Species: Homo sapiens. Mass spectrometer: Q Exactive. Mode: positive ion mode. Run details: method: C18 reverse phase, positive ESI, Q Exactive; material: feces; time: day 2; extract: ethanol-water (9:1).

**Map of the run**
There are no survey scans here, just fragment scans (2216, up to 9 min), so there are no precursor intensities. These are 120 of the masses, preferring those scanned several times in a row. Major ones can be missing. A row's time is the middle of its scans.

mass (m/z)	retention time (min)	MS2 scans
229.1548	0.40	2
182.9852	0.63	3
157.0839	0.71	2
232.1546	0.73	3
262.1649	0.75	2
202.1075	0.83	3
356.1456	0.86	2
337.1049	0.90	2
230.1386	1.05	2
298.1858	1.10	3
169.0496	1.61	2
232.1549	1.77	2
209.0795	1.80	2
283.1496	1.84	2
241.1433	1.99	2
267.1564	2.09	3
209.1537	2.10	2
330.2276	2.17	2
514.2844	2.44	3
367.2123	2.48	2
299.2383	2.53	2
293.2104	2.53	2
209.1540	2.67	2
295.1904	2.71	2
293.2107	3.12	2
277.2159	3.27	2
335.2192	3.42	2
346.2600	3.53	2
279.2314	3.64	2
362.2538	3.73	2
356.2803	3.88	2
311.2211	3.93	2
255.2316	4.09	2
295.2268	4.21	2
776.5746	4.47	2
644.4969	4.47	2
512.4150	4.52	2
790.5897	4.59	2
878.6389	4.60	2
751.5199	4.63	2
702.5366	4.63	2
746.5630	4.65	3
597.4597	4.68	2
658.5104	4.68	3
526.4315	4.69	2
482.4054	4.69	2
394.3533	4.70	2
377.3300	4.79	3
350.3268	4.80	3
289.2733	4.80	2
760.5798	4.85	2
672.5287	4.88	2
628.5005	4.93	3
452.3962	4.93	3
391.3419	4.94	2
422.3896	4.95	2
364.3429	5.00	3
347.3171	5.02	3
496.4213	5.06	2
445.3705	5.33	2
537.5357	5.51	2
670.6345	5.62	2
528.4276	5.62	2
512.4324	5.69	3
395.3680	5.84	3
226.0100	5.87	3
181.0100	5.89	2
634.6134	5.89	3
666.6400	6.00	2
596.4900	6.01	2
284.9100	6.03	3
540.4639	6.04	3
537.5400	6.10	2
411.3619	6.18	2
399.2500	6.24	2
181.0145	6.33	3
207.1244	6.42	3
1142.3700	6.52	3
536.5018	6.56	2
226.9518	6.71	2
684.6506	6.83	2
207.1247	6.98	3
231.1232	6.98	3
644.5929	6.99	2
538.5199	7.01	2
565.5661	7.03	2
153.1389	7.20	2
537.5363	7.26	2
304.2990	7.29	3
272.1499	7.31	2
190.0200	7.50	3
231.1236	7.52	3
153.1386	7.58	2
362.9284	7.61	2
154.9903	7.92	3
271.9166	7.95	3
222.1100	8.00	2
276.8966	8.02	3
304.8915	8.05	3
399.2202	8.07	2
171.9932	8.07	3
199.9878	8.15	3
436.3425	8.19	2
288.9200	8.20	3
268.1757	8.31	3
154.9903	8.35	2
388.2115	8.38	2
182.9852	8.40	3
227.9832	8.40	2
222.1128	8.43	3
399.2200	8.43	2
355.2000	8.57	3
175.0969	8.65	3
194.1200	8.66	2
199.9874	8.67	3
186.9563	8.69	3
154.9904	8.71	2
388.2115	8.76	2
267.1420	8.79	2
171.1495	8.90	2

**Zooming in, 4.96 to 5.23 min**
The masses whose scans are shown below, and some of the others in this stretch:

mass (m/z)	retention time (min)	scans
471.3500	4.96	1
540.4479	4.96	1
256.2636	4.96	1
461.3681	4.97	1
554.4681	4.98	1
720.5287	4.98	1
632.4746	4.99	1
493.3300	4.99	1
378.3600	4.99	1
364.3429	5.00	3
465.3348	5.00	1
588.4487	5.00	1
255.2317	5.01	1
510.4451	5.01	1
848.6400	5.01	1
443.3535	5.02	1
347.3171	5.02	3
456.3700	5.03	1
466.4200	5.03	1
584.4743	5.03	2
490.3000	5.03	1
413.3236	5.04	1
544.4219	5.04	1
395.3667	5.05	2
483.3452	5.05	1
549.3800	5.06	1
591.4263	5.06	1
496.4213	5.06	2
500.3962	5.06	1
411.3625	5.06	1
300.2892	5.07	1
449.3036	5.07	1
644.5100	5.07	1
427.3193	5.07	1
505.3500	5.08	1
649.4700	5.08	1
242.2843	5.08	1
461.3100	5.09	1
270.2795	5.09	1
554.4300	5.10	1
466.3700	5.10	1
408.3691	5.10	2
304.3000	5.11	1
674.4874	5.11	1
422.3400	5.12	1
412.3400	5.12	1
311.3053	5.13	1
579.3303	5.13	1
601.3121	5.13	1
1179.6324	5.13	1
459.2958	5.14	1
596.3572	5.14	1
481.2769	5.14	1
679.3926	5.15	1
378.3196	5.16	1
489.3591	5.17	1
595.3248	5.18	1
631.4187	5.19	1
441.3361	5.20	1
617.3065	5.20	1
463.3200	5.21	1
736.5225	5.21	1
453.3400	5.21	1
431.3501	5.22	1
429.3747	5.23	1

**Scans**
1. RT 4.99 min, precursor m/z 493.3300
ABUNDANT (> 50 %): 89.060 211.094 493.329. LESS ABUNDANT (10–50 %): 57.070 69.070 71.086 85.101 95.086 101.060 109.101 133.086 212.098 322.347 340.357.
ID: Ion formula probably C30H46NaO4+. This ion alone may not settle the call.
Peak assignments: 493.329 = precursor; 211.094 = C9H16NaO4+; 109.101 = C8H13+; 101.060 = C5H9O2+; 95.086 = C7H11+; 85.101 = C6H13+; 71.086 = C5H11+; 69.070 = C5H9+; 57.070 = C4H9+

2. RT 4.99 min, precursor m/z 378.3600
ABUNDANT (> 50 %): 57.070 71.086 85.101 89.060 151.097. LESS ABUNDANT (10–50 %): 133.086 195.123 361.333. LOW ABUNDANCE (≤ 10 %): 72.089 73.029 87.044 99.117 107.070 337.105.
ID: Likely formula C21H44O4 ([M+NH4]+, ion C21H48NO4+).
Peak assignments: 361.333 = C21H45O4+ (loss of NH3); 151.097 = C6H15O4+; 107.070 = C4H11O3+; 99.117 = C7H15+; 87.044 = C4H7O2+; 85.101 = C6H13+; 73.029 = C3H5O2+; 71.086 = C5H11+; 57.070 = C4H9+
Chance of each structure for C21H44O4 [M+NH4]+: 2-[2-(2-pentadecoxyethoxy)ethoxy]ethanol, CCCCCCCCCCCCCCCOCCOCCOCCO: 51%; not listed: 49%

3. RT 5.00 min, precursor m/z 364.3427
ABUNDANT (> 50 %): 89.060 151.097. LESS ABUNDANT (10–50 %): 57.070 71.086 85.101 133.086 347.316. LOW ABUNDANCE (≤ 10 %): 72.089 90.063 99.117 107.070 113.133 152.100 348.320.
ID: [M+NH4]+ of C20H42O4; a weak lead is 2-[2-(2-tetradecoxyethoxy)ethoxy]ethanol, CCCCCCCCCCCCCCOCCOCCOCCO or something close to it. Likely class: Organooxygen compounds.
Peak assignments: 347.316 = C20H43O4+ (loss of NH3); 151.097 = C6H15O4+; 107.070 = C4H11O3+; 85.101 = C6H13+; 71.086 = C5H11+; 57.070 = C4H9+

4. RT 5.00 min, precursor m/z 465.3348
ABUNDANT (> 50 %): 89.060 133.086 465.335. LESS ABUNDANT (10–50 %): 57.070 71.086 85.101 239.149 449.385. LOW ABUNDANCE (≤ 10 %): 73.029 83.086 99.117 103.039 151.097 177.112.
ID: Ion formula probably C29H46NaO3+. This ion alone may not settle the call.
Peak assignments: 465.335 = precursor; 103.039 = C4H7O3+; 99.117 = C7H15+; 85.101 = C6H13+; 83.086 = C6H11+; 73.029 = C3H5O2+; 71.086 = C5H11+; 57.070 = C4H9+

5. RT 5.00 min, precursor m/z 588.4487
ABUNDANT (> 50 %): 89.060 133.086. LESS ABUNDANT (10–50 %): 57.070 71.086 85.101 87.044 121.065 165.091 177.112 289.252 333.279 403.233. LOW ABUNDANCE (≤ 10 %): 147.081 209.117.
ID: [M+NH4]+ of C32H58O8; a weak lead is CCCCCCCCCCCCc1ccc(OCCOCCOCCOCCOCCOCCOCCO)cc1 or something close to it.
Peak assignments: 403.233 = C20H35O8+; 289.252 = C20H33O+; 209.117 = C12H17O3+; 165.091 = C10H13O2+; 147.081 = C10H11O+; 121.065 = C8H9O+; 87.044 = C4H7O2+; 85.101 = C6H13+; 71.086 = C5H11+; 57.070 = C4H9+
Chance of each structure for C32H58O8 [M+NH4]+: CCCCCCCCCCCCc1ccc(OCCOCCOCCOCCOCCOCCOCCO)cc1: 9%; CCCCCCCCCCC(C)c1ccc(OCCOCCOCCOCCOCCOCCOCCO)cc1 (in silico): 3%; not listed: 88%

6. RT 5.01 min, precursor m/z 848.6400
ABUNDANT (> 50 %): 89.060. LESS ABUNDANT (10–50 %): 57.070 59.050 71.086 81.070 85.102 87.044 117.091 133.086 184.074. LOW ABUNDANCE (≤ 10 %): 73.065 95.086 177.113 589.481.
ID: Low-mass fragments fit 95.086 C7H11+, 89.060 C4H9O2+, 87.044 C4H7O2+, 85.102 C6H13+, 81.070 C6H9+, 73.065 C4H9O+, 71.086 C5H11+, 59.050 C3H7O+, 57.070 C4H9+.

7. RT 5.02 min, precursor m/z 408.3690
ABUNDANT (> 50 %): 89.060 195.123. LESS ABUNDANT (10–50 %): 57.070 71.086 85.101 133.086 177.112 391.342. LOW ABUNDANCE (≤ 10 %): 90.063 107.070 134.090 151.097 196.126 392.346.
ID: [M+NH4]+ of C22H46O5; a weak lead is 2-[2-[2-(2-tetradecoxyethoxy)ethoxy]ethoxy]ethanol, CCCCCCCCCCCCCCOCCOCCOCCOCCO or something close to it.
Peak assignments: 391.342 = C22H47O5+ (loss of NH3); 195.123 = C8H19O5+; 151.097 = C6H15O4+; 107.070 = C4H11O3+; 85.101 = C6H13+; 71.086 = C5H11+; 57.070 = C4H9+

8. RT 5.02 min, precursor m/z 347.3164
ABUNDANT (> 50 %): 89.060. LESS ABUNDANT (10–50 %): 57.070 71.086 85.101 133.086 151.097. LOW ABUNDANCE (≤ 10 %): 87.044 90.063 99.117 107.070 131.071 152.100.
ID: Appears at about the same time as scan 3, and together they fit one molecule, C20H42O4, as [M+NH4]+ there and [M+H]+ here. Likely 2-[2-(2-tetradecoxyethoxy)ethoxy]ethanol, CCCCCCCCCCCCCCOCCOCCOCCO or a close isomer (C20H42O4, [M+H]+).
Peak assignments: 151.097 = C6H15O4+; 131.071 = C6H11O3+; 107.070 = C4H11O3+; 87.044 = C4H7O2+; 85.101 = C6H13+; 71.086 = C5H11+; 57.070 = C4H9+

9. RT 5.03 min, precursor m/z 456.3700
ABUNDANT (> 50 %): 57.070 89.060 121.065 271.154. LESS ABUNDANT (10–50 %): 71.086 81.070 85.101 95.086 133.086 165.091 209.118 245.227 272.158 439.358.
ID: Low-mass fragments fit 95.086 C7H11+, 89.060 C4H9O2+, 85.101 C6H13+, 81.070 C6H9+, 71.086 C5H11+, 57.070 C4H9+.

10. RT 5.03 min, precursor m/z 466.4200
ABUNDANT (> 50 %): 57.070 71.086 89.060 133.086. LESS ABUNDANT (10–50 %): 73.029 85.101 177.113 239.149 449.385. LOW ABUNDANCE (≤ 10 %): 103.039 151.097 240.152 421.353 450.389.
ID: Low-mass fragments fit 103.039 C4H7O3+, 89.060 C4H9O2+, 85.101 C6H13+, 73.029 C3H5O2+, 71.086 C5H11+, 57.070 C4H9+.

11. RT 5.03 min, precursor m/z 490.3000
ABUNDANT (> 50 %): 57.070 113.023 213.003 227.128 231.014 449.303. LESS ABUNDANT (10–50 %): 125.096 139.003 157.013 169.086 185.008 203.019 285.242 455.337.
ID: Likely formula C24H40O9 ([M+NH4]+, ion C24H44NO9+). This scan alone may not settle the call.
Peak assignments: 285.242 = C17H33O3+; 231.014 = C8H7O8+; 227.128 = C12H19O4+; 213.003 = C8H5O7+; 203.019 = C7H7O7+; 185.008 = C7H5O6+; 169.086 = C9H13O3+; 157.013 = C6H5O5+; 125.096 = C8H13O+; 113.023 = C5H5O3+; 57.070 = C4H9+

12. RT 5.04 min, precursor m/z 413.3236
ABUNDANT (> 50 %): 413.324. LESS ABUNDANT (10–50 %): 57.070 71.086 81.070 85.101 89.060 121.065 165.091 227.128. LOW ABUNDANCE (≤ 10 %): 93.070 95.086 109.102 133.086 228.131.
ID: Elutes with scan 7, and together they fit one molecule, C22H46O5, as [M+NH4]+ there and [M+Na]+ here. So this ion is probably C22H46NaO5+.
Peak assignments: 413.324 = precursor; 121.065 = C8H9O+; 109.102 = C8H13+; 95.086 = C7H11+; 93.070 = C7H9+; 85.101 = C6H13+; 81.070 = C6H9+; 71.086 = C5H11+; 57.070 = C4H9+

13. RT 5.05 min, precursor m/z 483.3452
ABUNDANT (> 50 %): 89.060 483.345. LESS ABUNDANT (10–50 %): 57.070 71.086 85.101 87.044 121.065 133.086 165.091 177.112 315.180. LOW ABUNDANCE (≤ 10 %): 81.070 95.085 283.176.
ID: Ion formula probably C29H48NaO4+. This ion alone may not settle the call.
Peak assignments: 483.345 = precursor; 165.091 = C10H13O2+; 121.065 = C8H9O+; 95.085 = C7H11+; 87.044 = C4H7O2+; 85.101 = C6H13+; 81.070 = C6H9+; 71.086 = C5H11+; 57.070 = C4H9+

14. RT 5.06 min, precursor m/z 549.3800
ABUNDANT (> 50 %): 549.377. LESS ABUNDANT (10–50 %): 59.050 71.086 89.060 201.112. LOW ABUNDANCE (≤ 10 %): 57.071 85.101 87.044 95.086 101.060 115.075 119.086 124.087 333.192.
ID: Likely formula C30H54O7 ([M+Na]+, ion C30H54NaO7+). This ion alone may not settle the call.
Peak assignments: 549.377 = precursor; 333.192 = C16H29O7+; 201.112 = C10H17O4+; 119.086 = C9H11+; 115.075 = C6H11O2+; 101.060 = C5H9O2+; 95.086 = C7H11+; 87.044 = C4H7O2+; 85.101 = C6H13+; 71.086 = C5H11+; 59.050 = C3H7O+; 57.071 = C4H9+

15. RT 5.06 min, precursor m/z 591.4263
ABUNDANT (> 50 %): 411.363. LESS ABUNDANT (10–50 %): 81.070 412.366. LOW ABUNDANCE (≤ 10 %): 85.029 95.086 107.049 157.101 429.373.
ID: [M+H]+ of C35H58O7; a weak lead is CCC(CCC(C)C1CCC2C3C(=O)C=C4CC(OC5OC(CO)C(O)C(O)C5O)CCC4(C)C3CCC12C)C(C)C or something close to it.
Peak assignments: 429.373 = C29H49O2+; 411.363 = C29H47O+; 81.070 = C6H9+

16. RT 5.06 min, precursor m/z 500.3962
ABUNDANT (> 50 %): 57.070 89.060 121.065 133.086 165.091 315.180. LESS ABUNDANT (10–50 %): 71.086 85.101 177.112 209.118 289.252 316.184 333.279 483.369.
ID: [M+NH4]+ of C28H50O6; a weak lead is CCCCCCCCCCCCc1ccc(OCCOCCOCCOCCOCCO)cc1 or something close to it. Likely class: Benzene and substituted derivatives.
Peak assignments: 483.369 = C28H51O6+ (loss of NH3); 315.180 = C16H27O6+; 209.118 = C12H17O3+; 165.091 = C10H13O2+; 121.065 = C8H9O+; 85.101 = C6H13+; 71.086 = C5H11+; 57.070 = C4H9+
Chance of each structure for C28H50O6 [M+NH4]+: CCCCCCCCCCCCc1ccc(OCCOCCOCCOCCOCCO)cc1: 17%; CCCCCCCCCC(C)(C)c1ccc(OCCOCCOCCOCCOCCO)cc1 (in silico): 5%; not listed: 78%

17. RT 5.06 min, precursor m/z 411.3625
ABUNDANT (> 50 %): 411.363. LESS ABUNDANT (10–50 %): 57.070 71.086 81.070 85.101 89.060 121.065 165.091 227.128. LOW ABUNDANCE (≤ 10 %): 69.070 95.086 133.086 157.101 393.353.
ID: Ion formula probably C29H47O+.
Peak assignments: 411.363 = precursor; 393.353 = C29H45+ (loss of H2O); 157.101 = C12H13+; 121.065 = C8H9O+; 95.086 = C7H11+; 85.101 = C6H13+; 81.070 = C6H9+; 71.086 = C5H11+; 69.070 = C5H9+; 57.070 = C4H9+
Chance of each structure for C29H46O [M+H]+: Stigmasta-3,5-dien-7-one, CCC(CCC(C)C1CCC2C3C(=O)C=C4C=CCCC4(C)C3CCC12C)C(C)C: 34%; CCC(CCC(C)C1CCC2C3=CC=C4CC(O)C=CC4(C)C3CCC21C)C(C)C: 4%; not listed: 62%

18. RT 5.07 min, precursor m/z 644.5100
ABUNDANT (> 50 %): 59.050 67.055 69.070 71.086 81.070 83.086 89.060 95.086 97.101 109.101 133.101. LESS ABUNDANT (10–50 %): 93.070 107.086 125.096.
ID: Ion formula probably C36H70NO8+.
Peak assignments: 133.101 = C10H13+; 125.096 = C8H13O+; 109.101 = C8H13+; 107.086 = C8H11+; 97.101 = C7H13+; 95.086 = C7H11+; 93.070 = C7H9+; 83.086 = C6H11+; 81.070 = C6H9+; 71.086 = C5H11+; 69.070 = C5H9+; 67.055 = C5H7+; 59.050 = C3H7O+

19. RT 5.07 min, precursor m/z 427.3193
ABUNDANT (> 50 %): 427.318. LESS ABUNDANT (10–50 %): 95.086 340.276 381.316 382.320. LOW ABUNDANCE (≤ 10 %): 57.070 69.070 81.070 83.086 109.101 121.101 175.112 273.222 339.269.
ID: Neutral losses: CH2O2 to 381.316. Formula candidates: C28H43O3+ 0.57. Under C28H43O3+: fragments: 381.316 C27H41O+, 339.269 C24H35O+, 273.222 C19H29O+, 175.112 C12H15O+, 121.101 C9H13+, 109.101 C8H13+, 95.086 C7H11+, 83.086 C6H11+, 81.070 C6H9+, 69.070 C5H9+, 57.070 C4H9+. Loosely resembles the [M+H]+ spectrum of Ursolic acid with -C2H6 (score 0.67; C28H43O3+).

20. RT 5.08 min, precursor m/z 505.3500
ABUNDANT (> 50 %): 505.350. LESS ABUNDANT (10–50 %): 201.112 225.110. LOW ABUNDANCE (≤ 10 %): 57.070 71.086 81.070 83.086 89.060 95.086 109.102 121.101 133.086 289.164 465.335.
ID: Comes out with scan 16, and together they fit one molecule, C28H50O6, as [M+NH4]+ there and [M+Na]+ here. The ion is then C28H50NaO6+.
Peak assignments: 505.350 = precursor; 225.110 = C10H18NaO4+; 201.112 = C10H17O4+; 121.101 = C9H13+; 109.102 = C8H13+; 95.086 = C7H11+; 83.086 = C6H11+; 81.070 = C6H9+; 71.086 = C5H11+; 57.070 = C4H9+

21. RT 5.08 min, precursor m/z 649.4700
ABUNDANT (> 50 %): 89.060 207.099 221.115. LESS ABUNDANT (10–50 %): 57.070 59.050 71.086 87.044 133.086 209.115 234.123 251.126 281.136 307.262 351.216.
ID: Low-mass fragments fit 89.060 C4H9O2+, 87.044 C4H7O2+, 71.086 C5H11+, 59.050 C3H7O+, 57.070 C4H9+.

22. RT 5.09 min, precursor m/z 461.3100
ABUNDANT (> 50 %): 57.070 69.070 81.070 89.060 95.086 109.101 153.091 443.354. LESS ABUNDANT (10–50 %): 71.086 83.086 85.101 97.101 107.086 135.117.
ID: Low-mass fragments fit 135.117 C10H15+, 109.101 C8H13+, 107.086 C8H11+, 97.101 C7H13+, 95.086 C7H11+, 89.060 C4H9O2+, 85.101 C6H13+, 83.086 C6H11+, 81.070 C6H9+, 71.086 C5H11+, 69.070 C5H9+, 57.070 C4H9+. Formula candidates: C24H45O8+ 0.40.

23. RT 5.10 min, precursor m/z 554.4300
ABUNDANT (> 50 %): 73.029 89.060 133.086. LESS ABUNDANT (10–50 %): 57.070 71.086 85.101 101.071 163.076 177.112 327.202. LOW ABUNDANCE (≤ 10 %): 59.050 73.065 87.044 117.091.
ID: Ion formula probably C28H60NO9+. This scan alone may not settle the call.
Peak assignments: 327.202 = C14H31O8+; 177.112 = C8H17O4+; 163.076 = C10H11O2+; 133.086 = C6H13O3+; 117.091 = C6H13O2+; 89.060 = C4H9O2+; 87.044 = C4H7O2+; 85.101 = C6H13+; 73.065 = C4H9O+; 73.029 = C3H5O2+; 71.086 = C5H11+; 59.050 = C3H7O+; 57.070 = C4H9+
Chance of each structure for C28H56O9 [M+NH4]+: CCCCCCCCCCCCCC(=O)OCCOCCOCCOCCOCCOCCOCCO: 14%; not listed: 86%

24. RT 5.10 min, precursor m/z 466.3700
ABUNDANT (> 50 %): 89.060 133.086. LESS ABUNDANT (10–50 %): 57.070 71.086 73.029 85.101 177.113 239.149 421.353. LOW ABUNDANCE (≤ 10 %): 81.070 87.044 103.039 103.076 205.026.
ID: Low-mass fragments fit 103.039 C4H7O3+, 89.060 C4H9O2+, 87.044 C4H7O2+, 85.101 C6H13+, 81.070 C6H9+, 73.029 C3H5O2+, 71.086 C5H11+, 57.070 C4H9+.

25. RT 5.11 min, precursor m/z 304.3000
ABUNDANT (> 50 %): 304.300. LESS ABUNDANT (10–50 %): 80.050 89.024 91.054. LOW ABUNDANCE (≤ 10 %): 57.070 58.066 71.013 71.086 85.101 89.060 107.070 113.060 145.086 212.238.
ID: Likely Cetylpyridinium, CCCCCCCCCCCCCCCC[n+]1ccccc1 or a close isomer (C21H38N, [M]+).
Peak assignments: 304.300 = precursor; 212.238 = C14H30N+ (loss of C7H8); 91.054 = C7H7+; 85.101 = C6H13+; 80.050 = C5H6N+; 71.086 = C5H11+; 58.066 = C3H8N+; 57.070 = C4H9+

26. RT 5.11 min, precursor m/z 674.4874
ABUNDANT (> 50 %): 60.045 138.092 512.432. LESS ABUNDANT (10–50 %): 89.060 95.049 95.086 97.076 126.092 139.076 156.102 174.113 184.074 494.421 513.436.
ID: Low-mass fragments fit 156.102 C8H14NO2+, 126.092 C7H12NO+, 97.076 C5H9N2+, 95.086 C7H11+, 89.060 C4H9O2+, 60.045 C2H6NO+.

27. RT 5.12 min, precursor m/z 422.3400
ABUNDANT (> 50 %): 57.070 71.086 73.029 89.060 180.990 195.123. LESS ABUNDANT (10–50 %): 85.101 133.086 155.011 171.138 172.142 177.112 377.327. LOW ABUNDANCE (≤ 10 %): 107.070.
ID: Low-mass fragments fit 107.070 C4H11O3+, 89.060 C4H9O2+, 85.101 C6H13+, 73.029 C3H5O2+, 71.086 C5H11+, 57.070 C4H9+.

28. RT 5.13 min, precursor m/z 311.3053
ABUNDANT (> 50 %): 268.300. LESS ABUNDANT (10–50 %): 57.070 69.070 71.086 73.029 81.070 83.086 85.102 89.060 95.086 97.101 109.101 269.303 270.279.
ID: The ion is C19H39N2O+. This scan alone may not settle the call.
Peak assignments: 270.279 = C17H36NO+ (loss of C2H3N); 268.300 = C18H38N+ (loss of HNCO); 109.101 = C8H13+; 97.101 = C7H13+; 95.086 = C7H11+; 85.102 = C6H13+; 83.086 = C6H11+; 81.070 = C6H9+; 71.086 = C5H11+; 69.070 = C5H9+; 57.070 = C4H9+

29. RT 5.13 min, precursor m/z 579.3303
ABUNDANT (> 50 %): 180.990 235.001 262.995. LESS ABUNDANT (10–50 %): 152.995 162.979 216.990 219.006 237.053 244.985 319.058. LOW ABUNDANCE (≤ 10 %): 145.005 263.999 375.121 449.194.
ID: Likely formula C28H51O10P ([M+H]+, ion C28H52O10P+).
Peak assignments: 449.194 = C20H34O9P+; 262.995 = C8H8O8P+; 244.985 = C8H6O7P+; 237.053 = C8H14O6P+; 235.001 = C7H8O7P+; 219.006 = C7H8O6P+; 216.990 = C7H6O6P+; 180.990 = C4H6O6P+; 162.979 = C4H4O5P+; 152.995 = C3H6O5P+; 145.005 = C5H6O3P+
Chance of each structure for C28H51O10P [M+H]+: CCCCOC(=O)CC(C(=O)OCCCC)P(=O)(OCCCC)C(CC(=O)OCCCC)C(=O)OCCCC (in silico): 18%; not listed: 82%

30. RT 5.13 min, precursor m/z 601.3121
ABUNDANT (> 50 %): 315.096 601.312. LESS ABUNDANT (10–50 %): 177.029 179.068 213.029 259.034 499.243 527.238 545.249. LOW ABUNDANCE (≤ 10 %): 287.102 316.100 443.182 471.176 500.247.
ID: Comes out with scan 29, and the two masses fit one molecule, C28H51O10P, as [M+H]+ there and [M+Na]+ here. That would make the ion C28H51NaO10P+.
Peak assignments: 601.312 = precursor; 545.249 = C24H43NaO10P+ (loss of C4H8); 527.238 = C24H41NaO9P+ (loss of C4H10O); 471.176 = C20H33NaO9P+; 443.182 = C19H33NaO8P+; 315.096 = C12H21NaO6P+; 287.102 = C11H21NaO5P+; 259.034 = C8H13NaO6P+; 213.029 = C7H11NaO4P+; 179.068 = C8H12NaO3+; 177.029 = C4H11NaO4P+

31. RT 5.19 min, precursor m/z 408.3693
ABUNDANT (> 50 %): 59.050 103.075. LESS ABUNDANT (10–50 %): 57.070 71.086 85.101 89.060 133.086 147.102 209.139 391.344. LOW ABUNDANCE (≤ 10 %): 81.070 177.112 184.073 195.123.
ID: [M+NH4]+ of C22H46O5; a weak lead is 1-[2-[2-[2-(2-methoxyethoxy)ethoxy]ethoxy]ethoxy]tridecane, CCCCCCCCCCCCCOCCOCCOCCOCCOC or something close to it.
Peak assignments: 391.344 = C22H47O5+ (loss of NH3); 209.139 = C9H21O5+; 195.123 = C8H19O5+; 147.102 = C7H15O3+; 103.075 = C5H11O2+; 85.101 = C6H13+; 81.070 = C6H9+; 71.086 = C5H11+; 59.050 = C3H7O+; 57.070 = C4H9+

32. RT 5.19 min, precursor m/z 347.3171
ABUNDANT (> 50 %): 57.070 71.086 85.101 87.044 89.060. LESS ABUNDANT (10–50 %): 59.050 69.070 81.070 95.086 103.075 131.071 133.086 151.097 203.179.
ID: Comes out with scan 3, and together they fit one molecule, C20H42O4, as [M+NH4]+ there and [M+H]+ here. That would make the ion C20H43O4+.
Peak assignments: 151.097 = C6H15O4+; 131.071 = C6H11O3+; 103.075 = C5H11O2+; 95.086 = C7H11+; 87.044 = C4H7O2+; 85.101 = C6H13+; 81.070 = C6H9+; 71.086 = C5H11+; 69.070 = C5H9+; 59.050 = C3H7O+; 57.070 = C4H9+

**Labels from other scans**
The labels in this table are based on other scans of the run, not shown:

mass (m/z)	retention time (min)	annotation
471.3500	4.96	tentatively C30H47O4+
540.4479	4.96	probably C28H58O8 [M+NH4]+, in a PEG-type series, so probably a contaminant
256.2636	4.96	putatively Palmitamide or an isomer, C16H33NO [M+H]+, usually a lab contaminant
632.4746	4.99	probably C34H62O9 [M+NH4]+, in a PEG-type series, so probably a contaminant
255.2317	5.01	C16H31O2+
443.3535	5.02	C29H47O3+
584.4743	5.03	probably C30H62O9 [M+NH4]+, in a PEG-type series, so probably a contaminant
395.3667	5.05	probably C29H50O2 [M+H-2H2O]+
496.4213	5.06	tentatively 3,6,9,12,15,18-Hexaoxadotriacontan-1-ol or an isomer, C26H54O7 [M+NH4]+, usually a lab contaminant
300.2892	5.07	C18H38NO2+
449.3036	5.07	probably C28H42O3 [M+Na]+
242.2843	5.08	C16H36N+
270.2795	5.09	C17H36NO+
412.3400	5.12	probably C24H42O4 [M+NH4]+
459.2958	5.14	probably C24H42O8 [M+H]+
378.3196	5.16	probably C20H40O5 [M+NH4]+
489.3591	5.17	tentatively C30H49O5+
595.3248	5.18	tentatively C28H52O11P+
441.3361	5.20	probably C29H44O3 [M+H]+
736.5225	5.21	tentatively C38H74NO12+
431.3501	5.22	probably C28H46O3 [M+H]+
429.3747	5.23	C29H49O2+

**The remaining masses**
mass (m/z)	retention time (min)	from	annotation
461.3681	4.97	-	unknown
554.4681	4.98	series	likely a PEG-type polymer or detergent, in a series with steps of C2H4O
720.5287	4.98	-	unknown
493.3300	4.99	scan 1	tentatively C30H46NaO4+
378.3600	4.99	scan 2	probably C21H44O4 [M+NH4]+
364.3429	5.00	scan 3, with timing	probably [M+NH4]+ of the molecule that gives 347.3171 (likely 2-[2-(2-tetradecoxyethoxy)ethoxy]ethanol or an isomer), usually a lab contaminant
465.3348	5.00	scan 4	tentatively C29H46NaO3+
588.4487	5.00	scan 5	tentatively CCCCCCCCCCCCc1ccc(OCCOCCOCCOCCOCCOCCOCCO)cc1 or an isomer, C32H58O8 [M+NH4]+, usually a lab contaminant
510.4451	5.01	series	likely a PEG-type polymer or detergent, in a series with steps of C2H4O
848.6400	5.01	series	likely a PEG-type polymer or detergent, in a series with steps of C2H4O
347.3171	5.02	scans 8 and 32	likely 2-[2-(2-tetradecoxyethoxy)ethoxy]ethanol or an isomer, C20H42O4 [M+H]+, usually a lab contaminant
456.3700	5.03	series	likely a PEG-type polymer or detergent, in a series with steps of C2H4O
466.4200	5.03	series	likely a PEG-type polymer or detergent, in a series with steps of C2H4O
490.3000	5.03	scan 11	probably C24H40O9 [M+NH4]+
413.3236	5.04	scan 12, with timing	probably [M+Na]+ of the molecule that gives 408.3691 (C22H46O5), usually a lab contaminant
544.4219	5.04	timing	probably [M+NH4]+ of the molecule that gives 549.3800 (C30H54O7)
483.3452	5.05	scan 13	tentatively C29H48NaO4+
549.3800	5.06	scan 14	probably C30H54O7 [M+Na]+
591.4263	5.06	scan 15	tentatively CCC(CCC(C)C1CCC2C3C(=O)C=C4CC(OC5OC(CO)C(O)C(O)C5O)CCC4(C)C3CCC12C)C(C)C or an isomer, C35H58O7 [M+H]+
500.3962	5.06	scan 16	tentatively CCCCCCCCCCCCc1ccc(OCCOCCOCCOCCOCCO)cc1 or an isomer, C28H50O6 [M+NH4]+, usually a lab contaminant
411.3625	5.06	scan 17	tentatively C29H47O+
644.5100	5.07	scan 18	tentatively C36H70NO8+
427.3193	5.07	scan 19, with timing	probably [M+H]+ of the molecule that gives 449.3036 (C28H42O3)
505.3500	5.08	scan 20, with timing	probably [M+Na]+ of the molecule that gives 500.3962 (tentatively CCCCCCCCCCCCc1ccc(OCCOCCOCCOCCOCCO)cc1 or an isomer), usually a lab contaminant
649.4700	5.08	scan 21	unknown
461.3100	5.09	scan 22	unknown
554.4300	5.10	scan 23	tentatively C28H60NO9+
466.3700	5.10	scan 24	unknown
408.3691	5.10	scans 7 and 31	tentatively 2-[2-[2-(2-tetradecoxyethoxy)ethoxy]ethoxy]ethanol or an isomer, C22H46O5 [M+NH4]+, usually a lab contaminant
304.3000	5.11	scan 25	likely Cetylpyridinium or an isomer, C21H38N [M]+, usually a lab contaminant
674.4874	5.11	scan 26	unknown
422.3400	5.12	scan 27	unknown
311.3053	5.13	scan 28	probably C19H39N2O+
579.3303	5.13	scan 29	probably C28H51O10P [M+H]+
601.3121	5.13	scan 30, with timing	probably [M+Na]+ of the molecule that gives 579.3303 (C28H51O10P)
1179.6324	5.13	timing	probably [2M+Na]+ of the molecule that gives 579.3303 (C28H51O10P)
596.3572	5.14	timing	probably [M+NH4]+ of the molecule that gives 579.3303 (C28H51O10P)
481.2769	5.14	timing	probably [M+Na]+ of the molecule that gives 459.2958 (C24H42O8)
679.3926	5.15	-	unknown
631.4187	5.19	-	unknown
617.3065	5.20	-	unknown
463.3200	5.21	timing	probably [M+Na]+ of the molecule that gives 441.3361 (C29H44O3)
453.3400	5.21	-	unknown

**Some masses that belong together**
- At 5.02 min, 2 masses probably come from one molecule, likely 2-[2-(2-tetradecoxyethoxy)ethoxy]ethanol or an isomer (C20H42O4), usually a lab contaminant: 347.3171 [M+H]+ and 364.3429 [M+NH4]+.
- At 5.06 min, 2 masses probably come from one molecule, C30H54O7: 549.3800 [M+Na]+ and 544.4219 [M+NH4]+.
- At 5.06 min, 2 masses probably come from one molecule, tentatively CCCCCCCCCCCCc1ccc(OCCOCCOCCOCCOCCO)cc1 or an isomer (C28H50O6), usually a lab contaminant: 500.3962 [M+NH4]+ and 505.3500 [M+Na]+.
- At 5.07 min, 2 masses probably come from one molecule, C28H42O3: 449.3036 [M+Na]+ and 427.3193 [M+H]+.
- At 5.10 min, 2 masses probably come from one molecule, tentatively 2-[2-[2-(2-tetradecoxyethoxy)ethoxy]ethoxy]ethanol or an isomer (C22H46O5), usually a lab contaminant: 408.3691 [M+NH4]+ and 413.3236 [M+Na]+.
- At 5.13 min, 4 masses probably come from one molecule, C28H51O10P: 579.3303 [M+H]+, 601.3121 [M+Na]+, 596.3572 [M+NH4]+ and 1179.6324 [2M+Na]+.
- At 5.14 min, 2 masses probably come from one molecule, C24H42O8: 459.2958 [M+H]+ and 481.2769 [M+Na]+.
- At 5.20 min, 2 masses probably come from one molecule, C29H44O3: 441.3361 [M+H]+ and 463.3200 [M+Na]+.